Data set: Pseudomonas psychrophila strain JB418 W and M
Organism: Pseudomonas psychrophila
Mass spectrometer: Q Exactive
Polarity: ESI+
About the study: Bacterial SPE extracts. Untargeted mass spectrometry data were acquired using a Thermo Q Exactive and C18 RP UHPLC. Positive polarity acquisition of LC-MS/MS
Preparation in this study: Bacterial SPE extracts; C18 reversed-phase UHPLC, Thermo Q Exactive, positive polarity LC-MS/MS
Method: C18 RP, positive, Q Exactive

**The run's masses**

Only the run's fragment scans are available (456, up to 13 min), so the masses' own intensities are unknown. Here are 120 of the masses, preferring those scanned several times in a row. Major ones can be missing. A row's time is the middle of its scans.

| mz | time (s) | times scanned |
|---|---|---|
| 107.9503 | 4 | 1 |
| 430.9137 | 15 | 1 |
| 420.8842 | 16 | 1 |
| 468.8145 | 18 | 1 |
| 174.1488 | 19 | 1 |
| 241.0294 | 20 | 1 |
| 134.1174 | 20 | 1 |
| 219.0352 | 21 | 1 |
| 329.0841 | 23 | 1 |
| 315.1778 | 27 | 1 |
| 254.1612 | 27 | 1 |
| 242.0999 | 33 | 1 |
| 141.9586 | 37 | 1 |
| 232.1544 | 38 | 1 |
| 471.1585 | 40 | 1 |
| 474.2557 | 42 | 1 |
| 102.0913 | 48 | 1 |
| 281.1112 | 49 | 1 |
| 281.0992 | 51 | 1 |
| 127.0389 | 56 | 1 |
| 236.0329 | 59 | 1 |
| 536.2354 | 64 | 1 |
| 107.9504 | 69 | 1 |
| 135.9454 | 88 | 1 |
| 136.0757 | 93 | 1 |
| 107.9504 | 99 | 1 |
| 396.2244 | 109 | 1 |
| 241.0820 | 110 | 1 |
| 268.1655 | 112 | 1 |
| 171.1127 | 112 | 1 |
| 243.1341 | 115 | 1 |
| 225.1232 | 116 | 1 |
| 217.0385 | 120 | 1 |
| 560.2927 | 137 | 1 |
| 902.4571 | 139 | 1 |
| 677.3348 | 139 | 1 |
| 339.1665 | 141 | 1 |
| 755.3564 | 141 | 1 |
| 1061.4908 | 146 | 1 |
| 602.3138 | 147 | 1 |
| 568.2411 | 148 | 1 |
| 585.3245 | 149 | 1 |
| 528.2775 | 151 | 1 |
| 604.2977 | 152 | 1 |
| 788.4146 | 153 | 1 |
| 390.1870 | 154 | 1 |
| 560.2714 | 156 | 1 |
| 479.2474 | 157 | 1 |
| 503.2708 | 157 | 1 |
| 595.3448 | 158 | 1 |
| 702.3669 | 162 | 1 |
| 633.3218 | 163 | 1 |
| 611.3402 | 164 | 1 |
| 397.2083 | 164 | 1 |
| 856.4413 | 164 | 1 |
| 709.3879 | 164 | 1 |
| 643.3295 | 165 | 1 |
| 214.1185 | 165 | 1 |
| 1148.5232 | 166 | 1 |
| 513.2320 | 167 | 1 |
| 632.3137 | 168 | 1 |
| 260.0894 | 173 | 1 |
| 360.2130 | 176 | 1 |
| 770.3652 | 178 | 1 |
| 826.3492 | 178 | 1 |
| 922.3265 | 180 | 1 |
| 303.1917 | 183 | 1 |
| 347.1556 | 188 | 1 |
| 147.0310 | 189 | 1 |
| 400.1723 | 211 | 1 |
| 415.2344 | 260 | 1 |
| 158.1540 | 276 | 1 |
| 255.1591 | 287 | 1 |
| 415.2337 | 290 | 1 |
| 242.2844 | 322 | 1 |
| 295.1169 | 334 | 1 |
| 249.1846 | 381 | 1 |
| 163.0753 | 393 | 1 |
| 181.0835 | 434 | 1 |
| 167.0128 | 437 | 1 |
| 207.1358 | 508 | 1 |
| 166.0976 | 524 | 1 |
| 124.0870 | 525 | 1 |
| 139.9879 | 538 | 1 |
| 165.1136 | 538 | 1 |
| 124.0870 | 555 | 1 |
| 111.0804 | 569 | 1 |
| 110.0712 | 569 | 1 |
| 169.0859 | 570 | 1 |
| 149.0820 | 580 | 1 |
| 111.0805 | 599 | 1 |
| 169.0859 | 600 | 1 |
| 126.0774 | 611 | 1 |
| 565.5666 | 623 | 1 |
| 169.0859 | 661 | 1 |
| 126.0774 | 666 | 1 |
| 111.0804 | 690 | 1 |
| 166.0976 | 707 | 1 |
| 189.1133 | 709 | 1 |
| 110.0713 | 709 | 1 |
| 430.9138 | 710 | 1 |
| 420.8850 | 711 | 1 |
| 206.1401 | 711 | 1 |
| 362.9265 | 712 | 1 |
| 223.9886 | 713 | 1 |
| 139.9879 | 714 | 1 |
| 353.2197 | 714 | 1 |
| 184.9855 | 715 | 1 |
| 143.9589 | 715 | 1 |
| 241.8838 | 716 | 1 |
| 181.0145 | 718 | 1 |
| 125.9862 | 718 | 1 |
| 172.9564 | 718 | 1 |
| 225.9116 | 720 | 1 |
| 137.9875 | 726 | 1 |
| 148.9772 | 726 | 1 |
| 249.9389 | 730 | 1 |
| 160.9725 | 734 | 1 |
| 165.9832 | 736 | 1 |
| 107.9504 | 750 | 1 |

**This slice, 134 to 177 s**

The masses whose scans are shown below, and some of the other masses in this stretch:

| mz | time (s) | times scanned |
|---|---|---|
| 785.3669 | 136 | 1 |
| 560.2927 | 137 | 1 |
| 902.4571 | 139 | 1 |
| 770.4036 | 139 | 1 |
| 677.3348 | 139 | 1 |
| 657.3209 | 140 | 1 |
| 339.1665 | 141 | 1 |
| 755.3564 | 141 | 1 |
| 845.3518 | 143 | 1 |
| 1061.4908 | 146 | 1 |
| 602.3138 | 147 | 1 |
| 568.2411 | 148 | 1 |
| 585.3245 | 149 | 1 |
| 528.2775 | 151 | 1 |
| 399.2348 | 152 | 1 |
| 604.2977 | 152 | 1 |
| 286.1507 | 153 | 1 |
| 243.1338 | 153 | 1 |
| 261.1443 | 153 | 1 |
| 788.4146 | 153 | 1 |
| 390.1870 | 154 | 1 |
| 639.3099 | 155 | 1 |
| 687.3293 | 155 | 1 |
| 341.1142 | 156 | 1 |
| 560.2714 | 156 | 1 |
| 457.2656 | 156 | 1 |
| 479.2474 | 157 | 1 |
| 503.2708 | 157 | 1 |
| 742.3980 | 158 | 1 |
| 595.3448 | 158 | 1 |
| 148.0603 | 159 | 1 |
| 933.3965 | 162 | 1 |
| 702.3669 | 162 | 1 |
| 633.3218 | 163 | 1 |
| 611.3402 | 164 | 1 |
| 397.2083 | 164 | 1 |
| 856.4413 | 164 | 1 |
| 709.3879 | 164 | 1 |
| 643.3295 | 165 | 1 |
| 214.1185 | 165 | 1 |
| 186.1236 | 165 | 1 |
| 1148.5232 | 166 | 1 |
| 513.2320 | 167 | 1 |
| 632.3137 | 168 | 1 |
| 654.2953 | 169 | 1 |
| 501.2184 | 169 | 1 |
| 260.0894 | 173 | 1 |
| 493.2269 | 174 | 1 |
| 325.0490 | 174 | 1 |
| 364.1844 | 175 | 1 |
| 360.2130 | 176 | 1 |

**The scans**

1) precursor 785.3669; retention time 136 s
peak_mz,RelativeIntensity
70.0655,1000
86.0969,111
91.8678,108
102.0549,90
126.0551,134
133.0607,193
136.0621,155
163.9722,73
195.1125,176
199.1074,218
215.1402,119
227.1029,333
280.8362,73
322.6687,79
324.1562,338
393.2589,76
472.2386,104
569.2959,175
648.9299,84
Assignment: Ion C33H53N8O14+, likely [M+H]+ of C33H52N8O14; structure open. Confidence 0.93. Likely class: Polypeptides.
Chance of each structure for C33H52N8O14 [M+H]+: CC(C)CC(NC(=O)C(CCC(=O)O)NC(=O)C1CCCN1C(=O)C1CCCN1C(=O)C(CO)NC(=O)C(N)CCC(=O)O)C(=O)NC(CC(N)=O)C(=O)O (in silico): 0.10; CCC(C)C(NC(=O)C(CCC(=O)O)NC(=O)C1CCCN1C(=O)C1CCCN1C(=O)C(CO)NC(=O)C(N)CCC(=O)O)C(=O)NC(CC(N)=O)C(=O)O (in silico): 0.04; not listed: 0.86
Peaks: m/z 227.1029 C10H15N2O4+; m/z 199.1074 C9H15N2O3+; m/z 195.1125 C10H15N2O2+; m/z 136.0621 C5H6N5+; m/z 133.0607 C4H9N2O3+; m/z 126.0551 C6H8NO2+; m/z 102.0549 C4H8NO2+; m/z 86.0969 C5H12N+; m/z 70.0655 C4H8N+

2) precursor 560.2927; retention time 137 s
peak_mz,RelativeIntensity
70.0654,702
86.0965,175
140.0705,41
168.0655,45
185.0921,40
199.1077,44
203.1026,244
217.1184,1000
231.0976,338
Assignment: Ion C24H42N5O10+, likely [M+H]+ of C24H41N5O10; structure open. Confidence 0.99. Likely class: Polypeptides.
Chance of each structure for C24H41N5O10 [M+H]+: CCC(C)C(NC(=O)C(CCC(=O)O)NC(=O)C(N)C(C)O)C(=O)N1CCCC1C(=O)NC(C(=O)O)C(C)O (in silico): 0.20; not listed: 0.80
Peaks: m/z 231.0976 C9H15N2O5+; m/z 217.1184 C9H17N2O4+; m/z 203.1026 C8H15N2O4+; m/z 199.1077 C9H15N2O3+; m/z 185.0921 C8H13N2O3+; m/z 168.0655 C8H10NO3+; m/z 140.0705 C7H10NO2+; m/z 86.0965 C5H12N+; m/z 70.0654 C4H8N+

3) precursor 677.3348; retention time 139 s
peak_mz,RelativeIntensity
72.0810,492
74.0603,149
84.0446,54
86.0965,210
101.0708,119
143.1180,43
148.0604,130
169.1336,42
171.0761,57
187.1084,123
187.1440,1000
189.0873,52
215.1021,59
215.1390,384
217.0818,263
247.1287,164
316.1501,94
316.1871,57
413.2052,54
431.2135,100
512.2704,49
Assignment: Ion C28H49N6O13+, likely [M+H]+ of C28H48N6O13; structure open. Confidence 0.99.
Peaks: m/z 316.1871 C14H26N3O5+; m/z 316.1501 C13H22N3O6+; m/z 247.1287 C10H19N2O5+; m/z 217.0818 C8H13N2O5+; m/z 215.1390 C10H19N2O3+; m/z 215.1021 C9H15N2O4+; m/z 189.0873 C7H13N2O4+; m/z 187.1440 C9H19N2O2+; m/z 187.1084 C8H15N2O3+; m/z 171.0761 C7H11N2O3+; m/z 169.1336 C9H17N2O+; m/z 148.0604 C5H10NO4+; m/z 143.1180 C7H15N2O+; m/z 101.0708 C4H9N2O+; m/z 86.0965 C5H12N+; m/z 84.0446 C4H6NO+; m/z 74.0603 C3H8NO+; m/z 72.0810 C4H10N+

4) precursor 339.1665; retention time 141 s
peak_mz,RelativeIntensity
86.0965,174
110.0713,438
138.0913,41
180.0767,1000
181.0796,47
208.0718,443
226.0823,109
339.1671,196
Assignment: Ion C15H23N4O5+, likely [M+H]+ of C15H22N4O5; structure open. Confidence 0.96. Likely class: Carboxylic acids and derivatives.
Peaks: m/z 339.1671 C15H23N4O5+ (precursor); m/z 226.0823 C9H12N3O4+ loss of C6H11NO; m/z 208.0718 C9H10N3O3+ loss of C6H13NO2; m/z 180.0767 C8H10N3O2+ loss of C7H13NO3; m/z 138.0913 C8H12NO+; m/z 110.0713 C5H8N3+; m/z 86.0965 C5H12N+

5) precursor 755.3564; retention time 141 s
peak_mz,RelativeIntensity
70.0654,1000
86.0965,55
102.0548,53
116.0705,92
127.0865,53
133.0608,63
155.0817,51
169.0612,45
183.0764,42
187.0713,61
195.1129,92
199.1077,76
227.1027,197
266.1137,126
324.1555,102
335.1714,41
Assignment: Ion C32H51N8O13+, likely [M+H]+ of C32H50N8O13; structure open. Confidence 0.92. Likely class: Polypeptides.
Peaks: m/z 266.1137 C12H16N3O4+; m/z 227.1027 C10H15N2O4+; m/z 199.1077 C9H15N2O3+; m/z 195.1129 C10H15N2O2+; m/z 187.0713 C7H11N2O4+; m/z 183.0764 C8H11N2O3+; m/z 169.0612 C7H9N2O3+; m/z 155.0817 C7H11N2O2+; m/z 133.0608 C4H9N2O3+; m/z 127.0865 C6H11N2O+; m/z 116.0705 C5H10NO2+; m/z 102.0548 C4H8NO2+; m/z 86.0965 C5H12N+; m/z 70.0654 C4H8N+

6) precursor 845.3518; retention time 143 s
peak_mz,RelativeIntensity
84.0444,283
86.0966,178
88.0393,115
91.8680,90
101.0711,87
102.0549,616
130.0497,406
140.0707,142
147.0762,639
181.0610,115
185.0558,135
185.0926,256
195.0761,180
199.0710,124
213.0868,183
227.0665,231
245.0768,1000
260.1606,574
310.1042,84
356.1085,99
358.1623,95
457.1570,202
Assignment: Fragments with one fitting formula: 147.0762 C5H11N2O3+, 140.0707 C7H10NO2+, 130.0497 C5H8NO3+, 102.0549 C4H8NO2+, 101.0711 C4H9N2O+, 88.0393 C3H6NO2+, 86.0966 C5H12N+, 84.0444 C4H6NO+. Commonly read as 86.0966 (leucine or isoleucine immonium), 84.0444 (glutamate or glutamine fragment), though other structures fit. Formula: undetermined. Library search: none.

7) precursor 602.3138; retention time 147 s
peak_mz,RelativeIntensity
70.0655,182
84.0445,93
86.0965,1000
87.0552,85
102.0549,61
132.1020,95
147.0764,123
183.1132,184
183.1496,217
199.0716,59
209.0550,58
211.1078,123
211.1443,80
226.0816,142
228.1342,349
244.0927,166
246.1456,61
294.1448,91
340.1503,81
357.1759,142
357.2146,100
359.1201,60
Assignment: Ion C25H44N7O10+, likely [M+H]+ of C25H43N7O10; structure open. Confidence 0.95.
Peaks: m/z 359.1201 C13H19N4O8+; m/z 340.1503 C15H22N3O6+; m/z 294.1448 C14H20N3O4+; m/z 244.0927 C9H14N3O5+; m/z 228.1342 C10H18N3O3+; m/z 226.0816 C9H12N3O4+; m/z 211.1443 C11H19N2O2+; m/z 211.1078 C10H15N2O3+; m/z 209.0550 C9H9N2O4+; m/z 199.0716 C8H11N2O4+; m/z 183.1496 C10H19N2O+; m/z 183.1132 C9H15N2O2+; m/z 147.0764 C5H11N2O3+; m/z 132.1020 C6H14NO2+; m/z 102.0549 C4H8NO2+; m/z 87.0552 C3H7N2O+; m/z 86.0965 C5H12N+; m/z 84.0445 C4H6NO+; m/z 70.0655 C4H8N+

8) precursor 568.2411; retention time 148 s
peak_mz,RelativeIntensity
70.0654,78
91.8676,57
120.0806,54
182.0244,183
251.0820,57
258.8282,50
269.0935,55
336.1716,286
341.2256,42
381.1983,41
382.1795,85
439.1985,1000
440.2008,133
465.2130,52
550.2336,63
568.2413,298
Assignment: Ion C23H39N5NaO8S+, likely [M+Na]+ of C23H39N5O8S; structure open. This ion alone may not settle the call. Confidence 0.85.
Peaks: m/z 568.2413 C23H39N5NaO8S+ (precursor); m/z 465.2130 C20H34N4NaO5S+ loss of C3H5NO3; m/z 439.1985 C18H32N4NaO5S+ loss of C5H7NO3; m/z 382.1795 C18H28N3O4S+ loss of C5H11N2NaO4; m/z 341.2256 C18H33N2O2S+; m/z 120.0806 C8H10N+; m/z 70.0654 C4H8N+

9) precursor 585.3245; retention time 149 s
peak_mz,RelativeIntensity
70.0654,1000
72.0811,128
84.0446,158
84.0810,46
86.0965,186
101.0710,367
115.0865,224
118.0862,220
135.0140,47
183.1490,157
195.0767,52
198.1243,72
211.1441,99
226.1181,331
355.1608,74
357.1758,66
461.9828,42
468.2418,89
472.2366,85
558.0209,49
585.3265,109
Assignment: Ion C26H45N6O9+, likely [M+H]+ of C26H44N6O9; structure open. Confidence 0.99.
Peaks: m/z 585.3265 C26H45N6O9+ (precursor); m/z 357.1758 C15H25N4O6+; m/z 355.1608 C15H23N4O6+; m/z 226.1181 C10H16N3O3+; m/z 211.1441 C11H19N2O2+; m/z 198.1243 C9H16N3O2+; m/z 195.0767 C9H11N2O3+; m/z 183.1490 C10H19N2O+; m/z 118.0862 C5H12NO2+; m/z 115.0865 C5H11N2O+; m/z 101.0710 C4H9N2O+; m/z 86.0965 C5H12N+; m/z 84.0810 C5H10N+; m/z 84.0446 C4H6NO+; m/z 72.0811 C4H10N+; m/z 70.0654 C4H8N+

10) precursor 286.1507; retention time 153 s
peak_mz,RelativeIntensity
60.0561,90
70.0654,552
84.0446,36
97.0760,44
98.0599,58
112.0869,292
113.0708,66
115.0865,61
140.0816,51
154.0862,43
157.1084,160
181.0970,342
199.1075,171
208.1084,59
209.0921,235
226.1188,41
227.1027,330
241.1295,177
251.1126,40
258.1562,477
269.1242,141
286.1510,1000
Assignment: Ion formula C11H20N5O4+; adduct and structure open. Confidence 0.98.
Peaks: m/z 286.1510 C11H20N5O4+ (precursor); m/z 269.1242 C11H17N4O4+ loss of NH3; m/z 258.1562 C10H20N5O3+ loss of CO; m/z 241.1295 C10H17N4O3+ loss of CH3NO; m/z 227.1027 C10H15N2O4+ loss of CH5N3; m/z 226.1188 C10H16N3O3+ loss of CH4N2O; m/z 209.0921 C10H13N2O3+ loss of CH7N3O; m/z 208.1084 C10H14N3O2+ loss of CH6N2O2; m/z 199.1075 C9H15N2O3+ loss of C2H5N3O; m/z 181.0970 C9H13N2O2+ loss of C2H7N3O2; m/z 157.1084 C6H13N4O+ loss of C5H7NO3; m/z 154.0862 C8H12NO2+ loss of C3H8N4O2; m/z 140.0816 C6H10N3O+ loss of C5H10N2O3; m/z 115.0865 C5H11N2O+ loss of C6H9N3O3; m/z 113.0708 C5H9N2O+ loss of C6H11N3O3; m/z 112.0869 C5H10N3+ loss of C6H10N2O4; m/z 98.0599 C5H8NO+ loss of C6H12N4O3; m/z 97.0760 C5H9N2+ loss of C6H11N3O4; m/z 84.0446 C4H6NO+; m/z 70.0654 C4H8N+

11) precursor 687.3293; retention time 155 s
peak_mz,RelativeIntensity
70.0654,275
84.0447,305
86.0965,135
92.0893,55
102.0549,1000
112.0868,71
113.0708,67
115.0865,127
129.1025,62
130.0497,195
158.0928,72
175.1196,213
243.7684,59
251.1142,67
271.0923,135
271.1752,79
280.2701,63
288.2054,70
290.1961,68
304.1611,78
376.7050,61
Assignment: Fragments with one fitting formula: 158.0928 C6H12N3O2+, 130.0497 C5H8NO3+, 129.1025 C6H13N2O+, 115.0865 C5H11N2O+, 113.0708 C5H9N2O+, 112.0868 C5H10N3+, 102.0549 C4H8NO2+, 86.0965 C5H12N+, 84.0447 C4H6NO+, 70.0654 C4H8N+. Commonly read as 84.0447 (glutamate or glutamine fragment), 70.0654 (proline immonium), though other structures fit. Formula: undetermined. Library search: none.

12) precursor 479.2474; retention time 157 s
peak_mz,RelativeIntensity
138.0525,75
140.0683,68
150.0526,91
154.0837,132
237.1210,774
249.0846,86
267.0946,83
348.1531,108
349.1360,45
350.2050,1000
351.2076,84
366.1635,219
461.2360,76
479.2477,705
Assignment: Ion C21H36N4NaO7+, likely [M+Na]+ of C21H36N4O7; structure open. Confidence 0.99.
Peaks: m/z 479.2477 C21H36N4NaO7+ (precursor); m/z 461.2360 C21H34N4NaO6+ loss of H2O; m/z 366.1635 C15H25N3NaO6+ loss of C6H11NO; m/z 350.2050 C16H29N3NaO4+ loss of C5H7NO3; m/z 349.1360 C15H22N2NaO6+ loss of C6H14N2O; m/z 348.1531 C15H23N3NaO5+ loss of C6H13NO2; m/z 267.0946 C10H16N2NaO5+; m/z 249.0846 C10H14N2NaO4+; m/z 237.1210 C10H18N2NaO3+; m/z 154.0837 C6H13NNaO2+; m/z 150.0526 C6H9NNaO2+; m/z 140.0683 C5H11NNaO2+; m/z 138.0525 C5H9NNaO2+

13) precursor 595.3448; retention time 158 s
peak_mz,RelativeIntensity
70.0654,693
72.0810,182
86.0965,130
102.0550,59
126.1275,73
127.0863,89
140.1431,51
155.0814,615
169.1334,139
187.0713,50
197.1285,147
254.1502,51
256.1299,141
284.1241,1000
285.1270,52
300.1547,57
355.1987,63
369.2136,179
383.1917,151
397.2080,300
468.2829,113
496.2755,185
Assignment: Ion C28H47N6O8+, likely [M+H]+ of C28H46N6O8; structure open. Confidence 1.00.
Peaks: m/z 496.2755 C23H38N5O7+ loss of C5H9NO; m/z 397.2080 C18H29N4O6+ loss of C10H18N2O2; m/z 383.1917 C17H27N4O6+; m/z 369.2136 C17H29N4O5+; m/z 300.1547 C13H22N3O5+; m/z 284.1241 C12H18N3O5+; m/z 256.1299 C11H18N3O4+; m/z 254.1502 C12H20N3O3+; m/z 197.1285 C10H17N2O2+; m/z 187.0713 C7H11N2O4+; m/z 169.1334 C9H17N2O+; m/z 155.0814 C7H11N2O2+; m/z 140.1431 C9H18N+; m/z 127.0863 C6H11N2O+; m/z 126.1275 C8H16N+; m/z 102.0550 C4H8NO2+; m/z 86.0965 C5H12N+; m/z 72.0810 C4H10N+; m/z 70.0654 C4H8N+

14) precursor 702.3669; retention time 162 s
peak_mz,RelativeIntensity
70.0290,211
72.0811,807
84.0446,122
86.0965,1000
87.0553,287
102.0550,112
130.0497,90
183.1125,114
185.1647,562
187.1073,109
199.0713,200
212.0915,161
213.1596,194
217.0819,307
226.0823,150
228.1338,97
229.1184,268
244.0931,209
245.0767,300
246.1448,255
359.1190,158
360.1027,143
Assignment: Ion C30H52N7O12+, likely [M+H]+ of C30H51N7O12; structure open. Confidence 1.00.
Peaks: m/z 246.1448 C10H20N3O4+; m/z 245.0767 C9H13N2O6+; m/z 244.0931 C9H14N3O5+; m/z 229.1184 C10H17N2O4+; m/z 228.1338 C10H18N3O3+; m/z 226.0823 C9H12N3O4+; m/z 217.0819 C8H13N2O5+; m/z 213.1596 C11H21N2O2+; m/z 212.0915 C10H14NO4+; m/z 199.0713 C8H11N2O4+; m/z 187.1073 C8H15N2O3+; m/z 185.1647 C10H21N2O+; m/z 183.1125 C9H15N2O2+; m/z 130.0497 C5H8NO3+; m/z 102.0550 C4H8NO2+; m/z 87.0553 C3H7N2O+; m/z 86.0965 C5H12N+; m/z 84.0446 C4H6NO+; m/z 72.0811 C4H10N+; m/z 70.0290 C3H4NO+

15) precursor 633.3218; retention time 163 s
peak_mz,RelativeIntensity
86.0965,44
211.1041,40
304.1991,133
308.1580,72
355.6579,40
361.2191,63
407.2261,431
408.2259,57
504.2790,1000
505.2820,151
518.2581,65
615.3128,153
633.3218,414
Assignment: Ion C28H46N6NaO9+, likely [M+Na]+ of C28H46N6O9; structure open. Confidence 0.98. Likely class: Polypeptides.
Peaks: m/z 633.3218 C28H46N6NaO9+ (precursor); m/z 615.3128 C28H44N6NaO8+ loss of H2O; m/z 518.2581 C23H37N5NaO7+ loss of C5H9NO2; m/z 504.2790 C23H39N5NaO6+ loss of C5H7NO3; m/z 408.2259 C22H31N3NaO3+; m/z 308.1580 C13H23N3NaO4+; m/z 211.1041 C5H15N4O5+; m/z 86.0965 C5H12N+

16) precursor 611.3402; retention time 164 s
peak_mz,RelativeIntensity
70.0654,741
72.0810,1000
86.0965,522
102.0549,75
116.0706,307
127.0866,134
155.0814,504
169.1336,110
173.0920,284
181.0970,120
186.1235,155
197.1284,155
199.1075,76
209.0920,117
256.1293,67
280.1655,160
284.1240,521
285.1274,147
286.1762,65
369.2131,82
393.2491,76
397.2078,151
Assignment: Comes out with scan 15, and the two masses fit one molecule, C28H46N6O9, as [M+Na]+ there and [M+H]+ here. The ion is then C28H47N6O9+.
Chance of each structure for C28H46N6O9 [M+H]+: CC(C)CC(NC(=O)C(NC(=O)C1CCCN1C(=O)C(N)CCC(=O)O)C(C)C)C(=O)NCC(=O)N1CCCC1C(=O)O (in silico): 0.09; CCC(C)C(NC(=O)C(NC(=O)C1CCCN1C(=O)C(N)CCC(=O)O)C(C)C)C(=O)NCC(=O)N1CCCC1C(=O)O (in silico): 0.05; not listed: 0.86
Peaks: m/z 397.2078 C18H29N4O6+; m/z 286.1762 C13H24N3O4+; m/z 284.1240 C12H18N3O5+; m/z 280.1655 C14H22N3O3+; m/z 256.1293 C11H18N3O4+; m/z 209.0920 C10H13N2O3+; m/z 199.1075 C9H15N2O3+; m/z 197.1284 C10H17N2O2+; m/z 186.1235 C8H16N3O2+; m/z 181.0970 C9H13N2O2+; m/z 173.0920 C7H13N2O3+; m/z 169.1336 C9H17N2O+; m/z 155.0814 C7H11N2O2+; m/z 127.0866 C6H11N2O+; m/z 116.0706 C5H10NO2+; m/z 102.0549 C4H8NO2+; m/z 86.0965 C5H12N+; m/z 72.0810 C4H10N+; m/z 70.0654 C4H8N+

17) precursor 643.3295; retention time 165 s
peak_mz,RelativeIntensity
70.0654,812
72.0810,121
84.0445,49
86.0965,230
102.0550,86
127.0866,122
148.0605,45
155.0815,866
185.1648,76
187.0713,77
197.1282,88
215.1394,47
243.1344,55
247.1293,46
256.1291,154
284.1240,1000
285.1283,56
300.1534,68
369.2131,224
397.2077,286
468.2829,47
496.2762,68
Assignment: Ion C28H47N6O11+, likely [M+H]+ of C28H46N6O11; structure open. Confidence 0.98. Likely class: Polypeptides.
Peaks: m/z 284.1240 C12H18N3O5+; m/z 256.1291 C11H18N3O4+; m/z 215.1394 C10H19N2O3+; m/z 197.1282 C10H17N2O2+; m/z 187.0713 C7H11N2O4+; m/z 185.1648 C10H21N2O+; m/z 155.0815 C7H11N2O2+; m/z 148.0605 C5H10NO4+; m/z 127.0866 C6H11N2O+; m/z 102.0550 C4H8NO2+; m/z 86.0965 C5H12N+; m/z 84.0445 C4H6NO+; m/z 72.0810 C4H10N+; m/z 70.0654 C4H8N+

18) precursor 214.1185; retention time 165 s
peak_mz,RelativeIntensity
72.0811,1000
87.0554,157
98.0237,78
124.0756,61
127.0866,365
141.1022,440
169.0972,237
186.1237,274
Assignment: Ion formula C9H16N3O3+; adduct and structure open. Confidence 0.97. Likely class: Carboxylic acids and derivatives.
Peaks: m/z 186.1237 C8H16N3O2+ loss of CO; m/z 169.0972 C8H13N2O2+ loss of CH3NO; m/z 141.1022 C7H13N2O+ loss of C2H3NO2; m/z 127.0866 C6H11N2O+ loss of C3H5NO2; m/z 124.0756 C7H10NO+ loss of C2H6N2O2; m/z 98.0237 C4H4NO2+ loss of C5H12N2O; m/z 87.0554 C3H7N2O+ loss of C6H9NO2; m/z 72.0811 C4H10N+ loss of C5H6N2O3

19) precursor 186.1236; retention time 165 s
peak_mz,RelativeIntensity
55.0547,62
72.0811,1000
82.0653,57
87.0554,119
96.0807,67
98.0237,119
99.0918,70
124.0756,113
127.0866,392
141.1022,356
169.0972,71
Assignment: Tentative composition C8H16N3O2+. Confidence 0.89. Likely class: Carboxylic acids and derivatives. May be an in-source fragment.
Peaks: m/z 169.0972 C8H13N2O2+ loss of NH3; m/z 141.1022 C7H13N2O+ loss of CH3NO; m/z 127.0866 C6H11N2O+ loss of C2H5NO; m/z 124.0756 C7H10NO+ loss of CH6N2O; m/z 99.0918 C5H11N2+ loss of C3H5NO2; m/z 98.0237 C4H4NO2+ loss of C4H12N2; m/z 96.0807 C6H10N+ loss of C2H6N2O2; m/z 87.0554 C3H7N2O+ loss of C5H9NO; m/z 82.0653 C5H8N+ loss of C3H8N2O2; m/z 72.0811 C4H10N+ loss of C4H6N2O2; m/z 55.0547 C4H7+ loss of C4H9N3O2

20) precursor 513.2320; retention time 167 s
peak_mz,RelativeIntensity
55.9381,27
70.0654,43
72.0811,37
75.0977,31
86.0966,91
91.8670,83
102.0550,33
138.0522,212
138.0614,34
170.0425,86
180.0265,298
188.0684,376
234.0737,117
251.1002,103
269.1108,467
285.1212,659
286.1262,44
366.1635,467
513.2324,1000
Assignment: Tentative composition C24H34N4NaO7+. Confidence 0.58.
Chance of each structure for C24H34N4O7 [M+Na]+: CC(C)C(N)C(=O)NC(CCC(=O)O)C(=O)N1CCCC1C(=O)NC(Cc1ccccc1)C(=O)O (in silico): 0.20; not listed: 0.80
Peaks: m/z 513.2324 C24H34N4NaO7+ (precursor); m/z 366.1635 C15H25N3NaO6+ loss of C9H9NO; m/z 285.1212 C14H18N2NaO3+; m/z 269.1108 C10H18N2NaO5+; m/z 251.1002 C10H16N2NaO4+; m/z 234.0737 C10H13NNaO4+; m/z 188.0684 C9H11NNaO2+; m/z 180.0265 C6H7NNaO4+; m/z 170.0425 C5H9NNaO4+; m/z 138.0522 C5H9NNaO2+; m/z 102.0550 C4H8NO2+; m/z 86.0966 C5H12N+; m/z 72.0811 C4H10N+; m/z 70.0654 C4H8N+

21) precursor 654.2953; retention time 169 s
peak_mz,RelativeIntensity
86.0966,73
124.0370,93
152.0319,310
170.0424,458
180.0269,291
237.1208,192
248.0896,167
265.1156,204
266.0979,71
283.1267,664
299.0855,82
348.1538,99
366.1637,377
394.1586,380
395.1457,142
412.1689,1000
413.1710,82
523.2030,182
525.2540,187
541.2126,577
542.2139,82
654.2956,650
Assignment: Tentative composition C27H45N5NaO12+. Confidence 0.83.
Peaks: m/z 654.2956 C27H45N5NaO12+ (precursor); m/z 525.2540 C22H38N4NaO9+ loss of C5H7NO3; m/z 395.1457 C18H23N2O8+; m/z 394.1586 C16H25N3NaO7+; m/z 366.1637 C15H25N3NaO6+; m/z 348.1538 C15H23N3NaO5+; m/z 283.1267 C11H20N2NaO5+; m/z 266.0979 C8H16N3O7+; m/z 265.1156 C11H18N2NaO4+; m/z 248.0896 C11H15NNaO4+; m/z 237.1208 C10H18N2NaO3+; m/z 180.0269 C6H7NNaO4+; m/z 170.0424 C5H9NNaO4+; m/z 152.0319 C5H7NNaO3+; m/z 124.0370 C4H7NNaO2+; m/z 86.0966 C5H12N+

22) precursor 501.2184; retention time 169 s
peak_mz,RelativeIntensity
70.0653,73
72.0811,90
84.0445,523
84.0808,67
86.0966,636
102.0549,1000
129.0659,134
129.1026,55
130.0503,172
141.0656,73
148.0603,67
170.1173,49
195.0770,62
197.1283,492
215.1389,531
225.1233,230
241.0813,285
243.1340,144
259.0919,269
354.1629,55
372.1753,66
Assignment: Ion formula C21H33N4O10+; adduct and structure open. Confidence 0.97. Likely class: Polypeptides.
Peaks: m/z 372.1753 C16H26N3O7+ loss of C5H7NO3; m/z 259.0919 C10H15N2O6+; m/z 243.1340 C11H19N2O4+; m/z 241.0813 C10H13N2O5+; m/z 225.1233 C11H17N2O3+; m/z 215.1389 C10H19N2O3+; m/z 197.1283 C10H17N2O2+; m/z 195.0770 C9H11N2O3+; m/z 170.1173 C9H16NO2+; m/z 148.0603 C5H10NO4+; m/z 141.0656 C6H9N2O2+; m/z 130.0503 C5H8NO3+; m/z 129.1026 C6H13N2O+; m/z 129.0659 C5H9N2O2+; m/z 102.0549 C4H8NO2+; m/z 86.0966 C5H12N+; m/z 84.0808 C5H10N+; m/z 84.0445 C4H6NO+; m/z 72.0811 C4H10N+; m/z 70.0653 C4H8N+

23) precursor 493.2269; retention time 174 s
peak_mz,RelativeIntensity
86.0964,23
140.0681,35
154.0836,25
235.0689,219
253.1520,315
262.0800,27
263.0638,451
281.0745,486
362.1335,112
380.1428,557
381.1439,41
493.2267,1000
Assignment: Ion C21H34N4NaO8+, likely [M+Na]+ of C21H34N4O8; structure open. Confidence 0.99.
Chance of each structure for C21H34N4O8 [M+Na]+: CCC(C)C(NC(=O)C(NC(=O)C(CCC(=O)O)NC(=O)C1CCC(=O)N1)C(C)C)C(=O)O (in silico): 0.06; CC(C)CC(NC(=O)C(NC(=O)C(CCC(=O)O)NC(=O)C1CCC(=O)N1)C(C)C)C(=O)O (in silico): 0.04; not listed: 0.90
Peaks: m/z 493.2267 C21H34N4NaO8+ (precursor); m/z 380.1428 C15H23N3NaO7+ loss of C6H11NO; m/z 281.0745 C10H14N2NaO6+; m/z 263.0638 C10H12N2NaO5+; m/z 262.0800 C10H13N3NaO4+; m/z 253.1520 C11H22N2NaO3+; m/z 235.0689 C9H12N2NaO4+; m/z 154.0836 C6H13NNaO2+; m/z 140.0681 C5H11NNaO2+; m/z 86.0964 C5H12N+

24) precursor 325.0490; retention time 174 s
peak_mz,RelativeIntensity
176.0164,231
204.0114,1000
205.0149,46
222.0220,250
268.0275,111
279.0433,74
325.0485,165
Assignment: Ion C13H13N2O6S+, likely [M+H]+ of C13H12N2O6S; structure open. Confidence 0.96. Likely class: Carboxylic acids and derivatives.
Peaks: m/z 325.0485 C13H13N2O6S+ (precursor); m/z 279.0433 C12H11N2O4S+ loss of CH2O2; m/z 268.0275 C11H10NO5S+ loss of C2H3NO; m/z 222.0220 C10H8NO3S+ loss of C3H5NO3; m/z 204.0114 C10H6NO2S+ loss of C3H7NO4; m/z 176.0164 C9H6NOS+ loss of C4H7NO5

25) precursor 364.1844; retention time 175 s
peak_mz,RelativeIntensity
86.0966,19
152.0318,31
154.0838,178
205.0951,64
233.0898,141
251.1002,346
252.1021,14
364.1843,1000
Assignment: Ion C16H27N3NaO5+, likely [M+Na]+ of C16H27N3O5; structure open. Confidence 0.95.
Chance of each structure for C16H27N3O5 [M+Na]+: CC(C)CC(NC(=O)C(NC(=O)C1CCC(=O)N1)C(C)C)C(=O)O (in silico): 0.10; CCC(C)C(NC(=O)C(NC(=O)C1CCC(=O)N1)C(C)C)C(=O)O (in silico): 0.03; not listed: 0.87
Peaks: m/z 364.1843 C16H27N3NaO5+ (precursor); m/z 251.1002 C10H16N2NaO4+ loss of C6H11NO; m/z 233.0898 C10H14N2NaO3+ loss of C6H13NO2; m/z 205.0951 C9H14N2NaO2+ loss of C7H13NO3; m/z 154.0838 C6H13NNaO2+; m/z 152.0318 C5H7NNaO3+; m/z 86.0966 C5H12N+

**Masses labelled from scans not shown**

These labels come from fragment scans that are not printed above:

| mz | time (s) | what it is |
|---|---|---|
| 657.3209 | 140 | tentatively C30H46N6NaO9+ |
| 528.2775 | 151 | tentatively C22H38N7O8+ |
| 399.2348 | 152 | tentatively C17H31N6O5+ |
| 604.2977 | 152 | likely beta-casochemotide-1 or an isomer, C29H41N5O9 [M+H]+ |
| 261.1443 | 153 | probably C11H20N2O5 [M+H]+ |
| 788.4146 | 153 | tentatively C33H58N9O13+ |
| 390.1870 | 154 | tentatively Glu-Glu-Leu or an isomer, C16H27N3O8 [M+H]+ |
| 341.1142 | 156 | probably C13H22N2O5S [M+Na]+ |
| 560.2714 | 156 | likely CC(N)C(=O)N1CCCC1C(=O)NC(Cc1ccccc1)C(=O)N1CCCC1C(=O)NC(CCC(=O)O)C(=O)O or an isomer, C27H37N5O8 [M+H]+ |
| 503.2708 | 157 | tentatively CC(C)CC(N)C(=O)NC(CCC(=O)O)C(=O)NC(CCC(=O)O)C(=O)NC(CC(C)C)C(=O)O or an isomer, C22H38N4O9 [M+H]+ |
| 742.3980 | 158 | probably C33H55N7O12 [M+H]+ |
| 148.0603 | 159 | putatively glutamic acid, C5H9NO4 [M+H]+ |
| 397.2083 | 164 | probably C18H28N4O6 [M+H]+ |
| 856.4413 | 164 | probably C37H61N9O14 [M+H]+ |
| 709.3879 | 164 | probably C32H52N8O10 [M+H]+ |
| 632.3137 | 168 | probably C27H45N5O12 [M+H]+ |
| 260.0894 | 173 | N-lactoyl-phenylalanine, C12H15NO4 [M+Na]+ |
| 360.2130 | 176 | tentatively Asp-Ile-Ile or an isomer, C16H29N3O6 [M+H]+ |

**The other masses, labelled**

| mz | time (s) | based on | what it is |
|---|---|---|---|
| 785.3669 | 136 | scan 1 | probably C33H52N8O14 [M+H]+ |
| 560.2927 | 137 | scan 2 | probably C24H41N5O10 [M+H]+ |
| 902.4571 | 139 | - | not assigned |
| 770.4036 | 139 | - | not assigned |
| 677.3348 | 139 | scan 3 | probably C28H48N6O13 [M+H]+ |
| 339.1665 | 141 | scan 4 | probably C15H22N4O5 [M+H]+ |
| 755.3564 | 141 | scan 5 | probably C32H50N8O13 [M+H]+ |
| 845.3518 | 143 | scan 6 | not assigned |
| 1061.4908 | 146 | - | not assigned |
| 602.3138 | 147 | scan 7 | probably C25H43N7O10 [M+H]+ |
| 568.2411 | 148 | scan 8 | probably C23H39N5O8S [M+Na]+ |
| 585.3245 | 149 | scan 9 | probably C26H44N6O9 [M+H]+ |
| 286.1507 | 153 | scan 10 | C11H20N5O4+ |
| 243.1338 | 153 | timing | probably [M+H-H2O]+ of the molecule that gives 261.1443 (C11H20N2O5) |
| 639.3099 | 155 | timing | probably [M+2Na-H]+ of the molecule that gives 595.3448 (C28H46N6O8) |
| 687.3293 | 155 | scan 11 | not assigned |
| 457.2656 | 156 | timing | probably [M+H]+ of the molecule that gives 479.2474 (C21H36N4O7) |
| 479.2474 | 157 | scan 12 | probably C21H36N4O7 [M+Na]+ |
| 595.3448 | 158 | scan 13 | probably C28H46N6O8 [M+H]+ |
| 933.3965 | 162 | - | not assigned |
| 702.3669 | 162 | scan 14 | probably C30H51N7O12 [M+H]+ |
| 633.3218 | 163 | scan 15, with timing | probably [M+Na]+ of the molecule that gives 611.3402 (C28H46N6O9) |
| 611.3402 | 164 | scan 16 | probably C28H46N6O9 [M+H]+ |
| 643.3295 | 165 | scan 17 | probably C28H46N6O11 [M+H]+ |
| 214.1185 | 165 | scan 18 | C9H16N3O3+ |
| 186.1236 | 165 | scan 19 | tentatively C8H16N3O2+ |
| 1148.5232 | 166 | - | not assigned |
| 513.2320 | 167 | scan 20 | tentatively C24H34N4NaO7+ |
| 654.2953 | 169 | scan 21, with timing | probably [M+Na]+ of the molecule that gives 632.3137 (C27H45N5O12) |
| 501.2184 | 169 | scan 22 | C21H33N4O10+ |
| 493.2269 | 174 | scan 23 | probably C21H34N4O8 [M+Na]+ |
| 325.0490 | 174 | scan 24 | probably C13H12N2O6S [M+H]+ |
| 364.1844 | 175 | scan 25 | probably C16H27N3O5 [M+Na]+ |

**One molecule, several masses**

- At 153 s, 2 masses probably come from one molecule, C11H20N2O5: 261.1443 [M+H]+ and 243.1338 [M+H-H2O]+.
- At 157 s, 2 masses probably come from one molecule, C21H36N4O7: 479.2474 [M+Na]+ and 457.2656 [M+H]+.
- At 158 s, 2 masses probably come from one molecule, C28H46N6O8: 595.3448 [M+H]+ and 639.3099 [M+2Na-H]+.
- At 164 s, 2 masses probably come from one molecule, C28H46N6O9: 611.3402 [M+H]+ and 633.3218 [M+Na]+.
- At 168 s, 2 masses probably come from one molecule, C27H45N5O12: 632.3137 [M+H]+ and 654.2953 [M+Na]+.